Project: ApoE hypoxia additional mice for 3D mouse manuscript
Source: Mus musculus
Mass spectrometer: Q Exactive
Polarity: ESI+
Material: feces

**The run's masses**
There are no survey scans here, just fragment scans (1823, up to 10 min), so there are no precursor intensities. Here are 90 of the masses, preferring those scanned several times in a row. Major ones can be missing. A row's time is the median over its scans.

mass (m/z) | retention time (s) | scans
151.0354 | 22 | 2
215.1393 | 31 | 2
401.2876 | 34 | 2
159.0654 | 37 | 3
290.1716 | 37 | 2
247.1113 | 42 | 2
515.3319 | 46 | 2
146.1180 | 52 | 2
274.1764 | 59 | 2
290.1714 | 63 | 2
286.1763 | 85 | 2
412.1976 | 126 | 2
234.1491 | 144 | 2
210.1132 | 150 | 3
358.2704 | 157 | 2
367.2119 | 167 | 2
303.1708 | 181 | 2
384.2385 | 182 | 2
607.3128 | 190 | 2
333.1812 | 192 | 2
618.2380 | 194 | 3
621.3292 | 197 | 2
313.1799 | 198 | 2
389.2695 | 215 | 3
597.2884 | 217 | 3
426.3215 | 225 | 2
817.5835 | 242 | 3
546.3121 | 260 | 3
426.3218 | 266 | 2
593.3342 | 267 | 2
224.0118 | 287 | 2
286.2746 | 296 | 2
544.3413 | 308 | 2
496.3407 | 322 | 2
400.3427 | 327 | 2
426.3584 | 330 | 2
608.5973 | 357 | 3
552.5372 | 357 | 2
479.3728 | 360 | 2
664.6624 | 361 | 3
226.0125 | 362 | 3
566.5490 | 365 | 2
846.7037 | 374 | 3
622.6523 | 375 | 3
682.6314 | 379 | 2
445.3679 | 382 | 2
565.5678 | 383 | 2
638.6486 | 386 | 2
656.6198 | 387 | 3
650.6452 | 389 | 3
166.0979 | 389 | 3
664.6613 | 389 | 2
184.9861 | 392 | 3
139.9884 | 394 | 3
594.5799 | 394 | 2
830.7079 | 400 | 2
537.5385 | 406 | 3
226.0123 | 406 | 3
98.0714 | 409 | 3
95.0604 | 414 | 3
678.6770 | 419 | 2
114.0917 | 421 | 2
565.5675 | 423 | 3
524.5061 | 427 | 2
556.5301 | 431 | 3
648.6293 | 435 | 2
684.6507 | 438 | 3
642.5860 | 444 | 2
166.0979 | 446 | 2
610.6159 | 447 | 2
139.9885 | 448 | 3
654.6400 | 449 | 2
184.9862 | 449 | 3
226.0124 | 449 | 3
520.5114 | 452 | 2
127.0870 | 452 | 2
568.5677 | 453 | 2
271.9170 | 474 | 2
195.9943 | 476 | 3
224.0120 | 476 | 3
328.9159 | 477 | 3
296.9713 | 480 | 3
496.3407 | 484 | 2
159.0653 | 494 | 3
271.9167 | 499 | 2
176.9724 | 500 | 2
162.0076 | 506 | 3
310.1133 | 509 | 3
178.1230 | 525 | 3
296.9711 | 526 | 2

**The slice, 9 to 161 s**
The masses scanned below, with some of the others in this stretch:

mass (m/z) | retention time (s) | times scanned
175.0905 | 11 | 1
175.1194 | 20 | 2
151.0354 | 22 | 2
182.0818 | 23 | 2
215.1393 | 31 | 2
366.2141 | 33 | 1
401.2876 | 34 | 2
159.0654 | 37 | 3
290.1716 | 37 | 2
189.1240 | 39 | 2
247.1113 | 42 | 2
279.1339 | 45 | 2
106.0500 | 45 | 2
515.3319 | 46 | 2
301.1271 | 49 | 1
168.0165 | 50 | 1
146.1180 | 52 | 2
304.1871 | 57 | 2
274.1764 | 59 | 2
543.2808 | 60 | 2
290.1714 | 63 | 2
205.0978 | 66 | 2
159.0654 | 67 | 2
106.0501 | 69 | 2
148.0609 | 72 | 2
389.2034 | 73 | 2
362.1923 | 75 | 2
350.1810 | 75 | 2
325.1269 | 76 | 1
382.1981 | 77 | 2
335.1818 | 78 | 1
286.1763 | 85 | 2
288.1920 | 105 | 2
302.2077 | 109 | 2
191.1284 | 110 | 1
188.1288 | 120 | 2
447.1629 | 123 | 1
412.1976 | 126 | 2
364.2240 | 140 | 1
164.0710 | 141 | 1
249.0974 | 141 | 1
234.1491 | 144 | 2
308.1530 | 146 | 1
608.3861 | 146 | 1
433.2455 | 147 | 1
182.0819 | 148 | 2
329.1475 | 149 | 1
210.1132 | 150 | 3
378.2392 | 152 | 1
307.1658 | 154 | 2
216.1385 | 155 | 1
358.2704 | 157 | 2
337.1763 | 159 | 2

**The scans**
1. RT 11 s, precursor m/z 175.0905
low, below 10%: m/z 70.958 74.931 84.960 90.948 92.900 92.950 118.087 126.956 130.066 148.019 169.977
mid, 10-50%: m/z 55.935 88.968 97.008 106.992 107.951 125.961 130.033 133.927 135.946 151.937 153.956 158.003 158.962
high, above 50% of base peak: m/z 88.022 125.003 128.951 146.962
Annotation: Losses from the precursor: C2H7N to 130.033. No formula scored well. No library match.

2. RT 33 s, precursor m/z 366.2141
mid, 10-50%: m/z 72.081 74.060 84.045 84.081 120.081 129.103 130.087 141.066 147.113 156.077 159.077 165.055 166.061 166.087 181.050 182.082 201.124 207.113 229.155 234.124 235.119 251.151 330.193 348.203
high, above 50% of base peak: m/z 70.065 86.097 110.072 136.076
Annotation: Ion formula probably C17H28N5O4+.
Candidates for C17H27N5O4 [M+H]+, with the chance of each:
CC(C)CC(NC(=O)C(Cc1cnc[nH]1)NC(=O)C1CCCN1)C(=O)O, p=0.16
CC(C)CC(NC(=O)C1CCCN1C(=O)C(N)Cc1cnc[nH]1)C(=O)O, p=0.12
CCC(C)C(N)C(=O)NC(Cc1cnc[nH]1)C(=O)N1CCCC1C(=O)O, p=0.07
CCC(C)C(NC(=O)C1CCCN1C(=O)C(N)Cc1cnc[nH]1)C(=O)O, p=0.05
something else, p=0.60
Fragment ions:
m/z 70.065 C4H8N+
m/z 72.081 C4H10N+
m/z 74.060 C3H8NO+
m/z 84.045 C4H6NO+
m/z 84.081 C5H10N+
m/z 86.097 C5H12N+
m/z 110.072 C5H8N3+
m/z 120.081 C8H10N+
m/z 129.103 C6H13N2O+
m/z 130.087 C6H12NO2+
m/z 136.076 C8H10NO+
m/z 141.066 C6H9N2O2+
m/z 147.113 C6H15N2O2+
m/z 156.077 C6H10N3O2+
m/z 159.077 C6H11N2O3+
m/z 165.055 C9H9O3+
m/z 166.061 C7H8N3O2+
m/z 166.087 C9H12NO2+
m/z 181.050 C9H9O4+
m/z 182.082 C9H12NO3+
m/z 201.124 C9H17N2O3+
m/z 207.113 C11H15N2O2+
m/z 229.155 C11H21N2O3+
m/z 234.124 C12H16N3O2+
m/z 235.119 C11H15N4O2+
m/z 251.151 C12H19N4O2+
m/z 330.193 C17H24N5O2+
m/z 348.203 C17H26N5O3+

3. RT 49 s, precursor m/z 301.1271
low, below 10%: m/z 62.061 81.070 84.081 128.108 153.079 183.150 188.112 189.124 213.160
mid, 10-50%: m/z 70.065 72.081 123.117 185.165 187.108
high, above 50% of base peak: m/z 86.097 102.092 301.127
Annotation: Low-mass fragments fit 123.117 C9H15+, 102.092 C5H12NO+, 86.097 C5H12N+, 84.081 C5H10N+, 81.070 C6H9+, 72.081 C4H10N+, 70.065 C4H8N+, 62.061 C2H8NO+. Commonly read as 86.097 (leucine or isoleucine immonium), 70.065 (proline immonium), though other structures fit. No formula scored well. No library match.

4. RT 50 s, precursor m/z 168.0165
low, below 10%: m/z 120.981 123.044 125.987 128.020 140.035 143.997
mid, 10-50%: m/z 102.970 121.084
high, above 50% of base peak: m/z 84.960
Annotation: Reads as inorganic or metal-containing ion.

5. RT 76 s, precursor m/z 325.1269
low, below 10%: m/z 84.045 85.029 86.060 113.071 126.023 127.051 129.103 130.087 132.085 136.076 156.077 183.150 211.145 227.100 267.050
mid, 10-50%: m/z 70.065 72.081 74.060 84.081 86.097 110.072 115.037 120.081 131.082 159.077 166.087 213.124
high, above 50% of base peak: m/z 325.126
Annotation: Low-mass fragments fit 159.077 C6H11N2O3+, 156.077 C6H10N3O2+, 136.076 C8H10NO+, 131.082 C5H11N2O2+, 130.087 C6H12NO2+, 129.103 C6H13N2O+, 127.051 C5H7N2O2+, 120.081 C8H10N+, 113.071 C5H9N2O+, 110.072 C5H8N3+, 86.097 C5H12N+, 86.060 C4H8NO+, 85.029 C4H5O2+, 84.081 C5H10N+, 84.045 C4H6NO+, 74.060 C3H8NO+, 72.081 C4H10N+, 70.065 C4H8N+. Commonly read as 136.076 (tyrosine immonium), 120.081 (phenylalanine immonium), 110.072 (histidine immonium), though other structures fit. No formula scored well. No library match.

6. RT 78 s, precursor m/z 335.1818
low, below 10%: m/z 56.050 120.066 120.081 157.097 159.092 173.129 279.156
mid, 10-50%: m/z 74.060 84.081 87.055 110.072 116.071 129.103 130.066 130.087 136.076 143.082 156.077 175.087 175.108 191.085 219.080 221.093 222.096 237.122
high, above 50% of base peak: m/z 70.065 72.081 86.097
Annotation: Low-mass fragments fit 173.129 C8H17N2O2+, 157.097 C7H13N2O2+, 156.077 C6H10N3O2+, 143.082 C6H11N2O2+, 130.087 C6H12NO2+, 130.066 C9H8N+, 129.103 C6H13N2O+, 120.081 C8H10N+, 120.066 C4H10NO3+, 116.071 C5H10NO2+, 110.072 C5H8N3+, 87.055 C3H7N2O+, 86.097 C5H12N+, 84.081 C5H10N+, 74.060 C3H8NO+, 72.081 C4H10N+, 70.065 C4H8N+, 56.050 C3H6N+. Commonly read as 110.072 (histidine immonium), 86.097 (leucine or isoleucine immonium), 84.081 (lysine or pipecolate immonium), though other structures fit. Formula candidates: C14H27N2O7+ 0.32. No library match.

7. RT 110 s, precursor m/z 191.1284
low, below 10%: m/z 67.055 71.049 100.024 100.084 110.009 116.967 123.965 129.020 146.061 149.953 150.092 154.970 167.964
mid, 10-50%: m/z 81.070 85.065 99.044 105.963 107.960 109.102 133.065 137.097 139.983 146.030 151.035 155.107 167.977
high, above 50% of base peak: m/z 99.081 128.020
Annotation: Ion C9H19O4+, likely [M+H]+ of C9H18O4; structure open.
Fragment ions:
m/z 67.055 C5H7+
m/z 71.049 C4H7O+
m/z 81.070 C6H9+
m/z 85.065 C5H9O+
m/z 99.044 C5H7O2+
m/z 99.081 C6H11O+
m/z 109.102 C8H13+
m/z 137.097 C9H13O+
m/z 155.107 C9H15O2+

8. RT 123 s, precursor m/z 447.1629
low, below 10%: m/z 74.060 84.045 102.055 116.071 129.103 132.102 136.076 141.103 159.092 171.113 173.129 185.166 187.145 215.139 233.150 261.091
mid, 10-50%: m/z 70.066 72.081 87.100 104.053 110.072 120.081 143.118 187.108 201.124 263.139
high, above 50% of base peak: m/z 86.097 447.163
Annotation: Low-mass fragments fit 173.129 C8H17N2O2+, 159.092 C10H11N2+, 143.118 C7H15N2O+, 141.103 C7H13N2O+, 136.076 C8H10NO+, 132.102 C6H14NO2+, 120.081 C8H10N+, 116.071 C5H10NO2+, 110.072 C5H8N3+, 102.055 C4H8NO2+, 86.097 C5H12N+, 74.060 C3H8NO+, 72.081 C4H10N+, 70.066 C4H8N+. Commonly read as 86.097 (leucine or isoleucine immonium), 70.066 (proline immonium), though other structures fit. Formula candidates: C19H23N6O7+ 0.42. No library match.

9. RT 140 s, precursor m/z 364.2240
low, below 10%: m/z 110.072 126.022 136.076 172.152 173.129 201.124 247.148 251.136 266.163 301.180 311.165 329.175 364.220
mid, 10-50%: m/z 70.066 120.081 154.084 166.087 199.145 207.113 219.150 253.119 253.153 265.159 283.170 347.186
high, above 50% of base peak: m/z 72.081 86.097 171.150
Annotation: Ion C19H30N3O4+, likely [M+H]+ of C19H29N3O4; structure open. Likely class: Polypeptides.
Candidates for C19H29N3O4 [M+H]+, with the chance of each:
Val-Val-Phe, CC(C)C(N)C(=O)NC(C(=O)NC(Cc1ccccc1)C(=O)O)C(C)C, p=0.09
Val-Phe-Val, CC(C)C(N)C(=O)NC(Cc1ccccc1)C(=O)NC(C(=O)O)C(C)C, p=0.04
something else, p=0.87
Fragment ions:
m/z 70.066 C4H8N+
m/z 72.081 C4H10N+
m/z 86.097 C5H12N+
m/z 110.072 C5H8N3+
m/z 120.081 C8H10N+
m/z 136.076 C8H10NO+
m/z 166.087 C9H12NO2+
m/z 171.150 C9H19N2O+
m/z 173.129 C8H17N2O2+
m/z 199.145 C10H19N2O2+
m/z 201.124 C9H17N2O3+
m/z 207.113 C11H15N2O2+
m/z 219.150 C13H19N2O+
m/z 253.119 C12H17N2O4+
m/z 265.159 C17H19N3+•
m/z 364.220 precursor

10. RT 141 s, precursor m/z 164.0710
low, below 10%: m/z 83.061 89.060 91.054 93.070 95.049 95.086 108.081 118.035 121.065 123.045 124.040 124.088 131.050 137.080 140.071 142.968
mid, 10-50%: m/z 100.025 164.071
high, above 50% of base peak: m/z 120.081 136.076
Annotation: Ion formula C9H10NO2+; adduct and structure open.
Fragment ions:
m/z 93.070 C7H9+
m/z 120.081 C8H10N+
m/z 121.065 C8H9O+
m/z 123.045 C7H7O2+
m/z 124.040 C6H6NO2+
m/z 136.076 C8H10NO+
m/z 164.071 precursor

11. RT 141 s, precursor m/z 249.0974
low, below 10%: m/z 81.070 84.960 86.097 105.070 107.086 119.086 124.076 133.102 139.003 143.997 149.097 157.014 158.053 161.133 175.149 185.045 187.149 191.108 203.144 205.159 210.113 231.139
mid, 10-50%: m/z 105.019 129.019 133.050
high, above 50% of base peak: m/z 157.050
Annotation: Ion C10H17O7+, likely [M+H]+ of C10H16O7; structure open.
Candidates for C10H16O7 [M+H]+, with the chance of each:
5-ethoxy-3-ethoxycarbonyl-3-hydroxy-5-oxopentanoic acid, CCOC(=O)CC(O)(CC(=O)O)C(=O)OCC, p=0.26
CCOC(=O)CC(O)(CC(=O)OCC)C(=O)O, p=0.16
something else, p=0.58
Fragment ions:
m/z 81.070 C6H9+
m/z 105.019 C3H5O4+
m/z 105.070 C8H9+
m/z 107.086 C8H11+
m/z 129.019 C5H5O4+
m/z 133.050 C5H9O4+
m/z 157.050 C7H9O4+
m/z 185.045 C8H9O5+

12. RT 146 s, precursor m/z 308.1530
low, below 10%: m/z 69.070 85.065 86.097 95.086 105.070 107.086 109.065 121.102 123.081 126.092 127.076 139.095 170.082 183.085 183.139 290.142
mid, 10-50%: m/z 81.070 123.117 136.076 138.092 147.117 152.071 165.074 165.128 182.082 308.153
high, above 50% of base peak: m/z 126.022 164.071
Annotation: Ion C13H26NO5S+, likely [M+H]+ of C13H25NO5S; structure open.
Fragment ions:
m/z 69.070 C5H9+
m/z 81.070 C6H9+
m/z 85.065 C5H9O+
m/z 86.097 C5H12N+
m/z 95.086 C7H11+
m/z 105.070 C8H9+
m/z 107.086 C8H11+
m/z 109.065 C7H9O+
m/z 121.102 C9H13+
m/z 123.081 C8H11O+
m/z 123.117 C9H15+
m/z 126.022 C2H8NO3S+
m/z 126.092 C7H12NO+
m/z 127.076 C7H11O2+
m/z 136.076 C8H10NO+
m/z 138.092 C8H12NO+
m/z 147.117 C11H15+
m/z 152.071 C8H10NO2+
m/z 164.071 C9H10NO2+
m/z 165.128 C11H17O+
m/z 170.082 C8H12NO3+
m/z 183.139 C11H19O2+
m/z 290.142 C13H24NO4S+
m/z 308.153 precursor

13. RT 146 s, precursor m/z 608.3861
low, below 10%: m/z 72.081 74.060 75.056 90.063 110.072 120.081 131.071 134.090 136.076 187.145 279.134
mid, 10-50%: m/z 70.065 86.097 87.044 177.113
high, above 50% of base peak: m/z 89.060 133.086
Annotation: HO-PEG13-OH, OCCOCCOCCOCCOCCOCCOCCOCCOCCOCCOCCOCCOCCO; C26H54O14, [M+NH4]+. No standard was run. Likely class: Organooxygen compounds.
Candidates for C26H54O14 [M+NH4]+, with the chance of each:
HO-PEG13-OH, OCCOCCOCCOCCOCCOCCOCCOCCOCCOCCOCCOCCOCCO, p=0.94
something else, p=0.06
Fragment ions:
m/z 87.044 C4H7O2+
m/z 89.060 C4H9O2+
m/z 131.071 C6H11O3+
m/z 133.086 C6H13O3+
m/z 177.113 C8H17O4+

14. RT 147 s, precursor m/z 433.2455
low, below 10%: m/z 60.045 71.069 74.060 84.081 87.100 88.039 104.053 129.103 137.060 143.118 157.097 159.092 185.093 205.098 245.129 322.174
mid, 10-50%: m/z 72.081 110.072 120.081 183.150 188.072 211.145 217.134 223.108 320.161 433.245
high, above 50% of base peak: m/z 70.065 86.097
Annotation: Ion C22H33N4O5+, likely [M+H]+ of C22H32N4O5; structure open. Likely class: Polypeptides.
Candidates for C22H32N4O5 [M+H]+, with the chance of each:
CCC(C)C(N)C(=O)N1CCCC1C(=O)NC(Cc1ccccc1)C(=O)NCC(=O)O (in silico), p=0.13
CC(C)CC(N)C(=O)N1CCCC1C(=O)NC(Cc1ccccc1)C(=O)NCC(=O)O (in silico), p=0.07
something else, p=0.80
Fragment ions:
m/z 60.045 C2H6NO+
m/z 70.065 C4H8N+
m/z 72.081 C4H10N+
m/z 74.060 C3H8NO+
m/z 84.081 C5H10N+
m/z 86.097 C5H12N+
m/z 88.039 C3H6NO2+
m/z 110.072 C5H8N3+
m/z 120.081 C8H10N+
m/z 129.103 C6H13N2O+
m/z 137.060 C8H9O2+
m/z 143.118 C7H15N2O+
m/z 157.097 C7H13N2O2+
m/z 159.092 C10H11N2+
m/z 183.150 C10H19N2O+
m/z 185.093 C8H13N2O3+
m/z 188.072 C11H10NO2+
m/z 205.098 C11H13N2O2+
m/z 211.145 C11H19N2O2+
m/z 217.134 C13H17N2O+
m/z 223.108 C11H15N2O3+
m/z 245.129 C14H17N2O2+
m/z 320.161 C16H22N3O4+
m/z 433.245 precursor

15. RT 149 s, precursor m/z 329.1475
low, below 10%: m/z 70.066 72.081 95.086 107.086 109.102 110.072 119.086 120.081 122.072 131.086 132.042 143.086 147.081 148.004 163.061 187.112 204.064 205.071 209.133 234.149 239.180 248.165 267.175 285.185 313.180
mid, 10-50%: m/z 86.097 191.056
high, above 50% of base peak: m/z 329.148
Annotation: Ion formula C16H22N2NaO4+; adduct and structure open. This ion alone may not settle the call.
Fragment ions:
m/z 70.066 C4H8N+
m/z 72.081 C4H10N+
m/z 86.097 C5H12N+
m/z 95.086 C7H11+
m/z 107.086 C8H11+
m/z 109.102 C8H13+
m/z 119.086 C9H11+
m/z 120.081 C8H10N+
m/z 131.086 C10H11+
m/z 132.042 C6H7NNaO+
m/z 143.086 C11H11+
m/z 147.081 C10H11O+
m/z 187.112 C13H15O+
m/z 191.056 C8H10NNaO3+•
m/z 204.064 C9H11NNaO3+
m/z 205.071 C9H12NNaO3+•
m/z 234.149 C14H20NO2+
m/z 248.165 C15H22NO2+
m/z 329.148 precursor

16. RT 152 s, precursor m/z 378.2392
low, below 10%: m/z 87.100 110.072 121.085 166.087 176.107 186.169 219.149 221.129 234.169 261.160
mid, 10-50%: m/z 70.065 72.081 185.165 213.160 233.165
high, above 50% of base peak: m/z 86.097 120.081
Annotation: Ion C20H32N3O4+, likely [M+H]+ of C20H31N3O4; structure open.
Candidates for C20H31N3O4 [M+H]+, with the chance of each:
Ile-Phe-Val, CCC(C)C(N)C(=O)NC(Cc1ccccc1)C(=O)NC(C(=O)O)C(C)C, p=0.23
Leu-Phe-Val, CC(C)CC(N)C(=O)NC(Cc1ccccc1)C(=O)NC(C(=O)O)C(C)C, p=0.05
Leu-Val-Phe, CC(C)CC(N)C(=O)NC(C(=O)NC(Cc1ccccc1)C(=O)O)C(C)C, p=0.04
something else, p=0.68
Fragment ions:
m/z 70.065 C4H8N+
m/z 72.081 C4H10N+
m/z 86.097 C5H12N+
m/z 110.072 C5H8N3+
m/z 120.081 C8H10N+
m/z 176.107 C11H14NO+
m/z 185.165 C10H21N2O+
m/z 213.160 C11H21N2O2+
m/z 219.149 C13H19N2O+
m/z 221.129 C12H17N2O2+
m/z 233.165 C14H21N2O+
m/z 261.160 C15H21N2O2+

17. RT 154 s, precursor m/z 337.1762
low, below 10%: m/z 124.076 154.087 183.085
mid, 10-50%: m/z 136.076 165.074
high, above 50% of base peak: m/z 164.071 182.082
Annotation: Ion formula C17H25N2O5+; adduct and structure open. This ion alone may not settle the call.
Fragment ions:
m/z 124.076 C7H10NO+
m/z 136.076 C8H10NO+
m/z 164.071 C9H10NO2+
m/z 182.082 C9H12NO3+

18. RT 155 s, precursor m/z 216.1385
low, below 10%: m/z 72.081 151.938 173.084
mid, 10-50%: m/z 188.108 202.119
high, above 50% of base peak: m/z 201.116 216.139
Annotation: Ion C14H18NO+, likely [M+H]+ of C14H17NO; structure open.
Candidates for C14H17NO [M+H]+, with the chance of each:
6-methoxy-4a-methyl-1,2,3,4-tetrahydrocarbazole, COc1ccc2c(c1)C1(C)CCCCC1=N2, p=0.06
7-methoxy-9-methyl-1,2,3,4-tetrahydrocarbazole, COc1ccc2c3c(n(C)c2c1)CCCC3, p=0.05
8-methoxy-5-methyl-2,3,4,9-tetrahydro-1H-carbazole, COc1ccc(C)c2c3c([nH]c12)CCCC3, p=0.05
COc1cc2c3c(c1)c(C)c(C)n3CCC2, p=0.04
8-methoxy-9-methyl-1,2,3,4-tetrahydrocarbazole, COc1cccc2c3c(n(C)c12)CCCC3, p=0.04
something else, p=0.76
Fragment ions:
m/z 72.081 C4H10N+
m/z 188.108 C12H14NO+
m/z 201.116 C13H15NO+•
m/z 216.139 precursor

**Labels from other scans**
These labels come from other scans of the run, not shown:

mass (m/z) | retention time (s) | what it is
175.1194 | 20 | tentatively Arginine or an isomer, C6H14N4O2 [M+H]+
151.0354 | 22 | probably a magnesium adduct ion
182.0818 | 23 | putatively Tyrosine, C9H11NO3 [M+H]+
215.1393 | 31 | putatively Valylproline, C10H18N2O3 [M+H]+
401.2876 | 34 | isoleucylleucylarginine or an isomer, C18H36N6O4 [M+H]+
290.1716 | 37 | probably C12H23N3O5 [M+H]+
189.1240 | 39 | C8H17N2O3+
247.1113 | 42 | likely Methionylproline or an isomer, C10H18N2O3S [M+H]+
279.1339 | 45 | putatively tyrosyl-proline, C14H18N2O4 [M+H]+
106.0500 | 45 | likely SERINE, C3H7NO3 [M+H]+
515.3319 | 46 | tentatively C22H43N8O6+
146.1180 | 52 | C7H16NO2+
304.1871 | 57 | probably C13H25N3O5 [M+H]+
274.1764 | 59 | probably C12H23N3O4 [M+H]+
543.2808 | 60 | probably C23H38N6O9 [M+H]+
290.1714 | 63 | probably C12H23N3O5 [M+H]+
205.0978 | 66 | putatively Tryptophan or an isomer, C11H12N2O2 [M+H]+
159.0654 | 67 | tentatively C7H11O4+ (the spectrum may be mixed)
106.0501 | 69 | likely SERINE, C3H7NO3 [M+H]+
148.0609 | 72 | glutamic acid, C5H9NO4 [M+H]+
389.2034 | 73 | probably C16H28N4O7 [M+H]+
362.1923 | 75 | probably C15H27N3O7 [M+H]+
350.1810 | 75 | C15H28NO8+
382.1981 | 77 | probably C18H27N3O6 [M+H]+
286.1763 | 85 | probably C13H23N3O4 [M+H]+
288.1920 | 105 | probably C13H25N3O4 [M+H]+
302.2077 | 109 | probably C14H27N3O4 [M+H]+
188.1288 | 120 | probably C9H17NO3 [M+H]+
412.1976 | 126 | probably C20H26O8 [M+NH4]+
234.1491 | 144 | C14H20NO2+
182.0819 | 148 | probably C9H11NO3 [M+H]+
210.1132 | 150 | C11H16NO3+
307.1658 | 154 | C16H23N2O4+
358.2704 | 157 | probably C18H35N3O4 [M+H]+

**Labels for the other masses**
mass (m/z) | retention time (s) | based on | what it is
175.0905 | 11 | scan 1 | unknown
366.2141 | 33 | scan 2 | tentatively C17H28N5O4+
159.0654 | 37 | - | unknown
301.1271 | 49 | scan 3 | unknown
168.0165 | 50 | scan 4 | probably an inorganic or metal-containing ion
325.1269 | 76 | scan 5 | unknown
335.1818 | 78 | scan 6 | unknown
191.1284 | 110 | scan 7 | probably C9H18O4 [M+H]+
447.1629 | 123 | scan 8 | unknown
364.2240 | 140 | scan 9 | probably C19H29N3O4 [M+H]+
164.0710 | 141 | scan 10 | C9H10NO2+
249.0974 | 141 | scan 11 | probably C10H16O7 [M+H]+
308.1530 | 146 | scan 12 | probably C13H25NO5S [M+H]+
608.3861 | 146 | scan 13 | HO-PEG13-OH, C26H54O14 [M+NH4]+, usually a lab contaminant
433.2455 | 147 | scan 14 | probably C22H32N4O5 [M+H]+
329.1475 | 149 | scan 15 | probably C16H22N2NaO4+
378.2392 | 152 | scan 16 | probably C20H31N3O4 [M+H]+
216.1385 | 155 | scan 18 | probably C14H17NO [M+H]+
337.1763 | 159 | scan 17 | probably C17H25N2O5+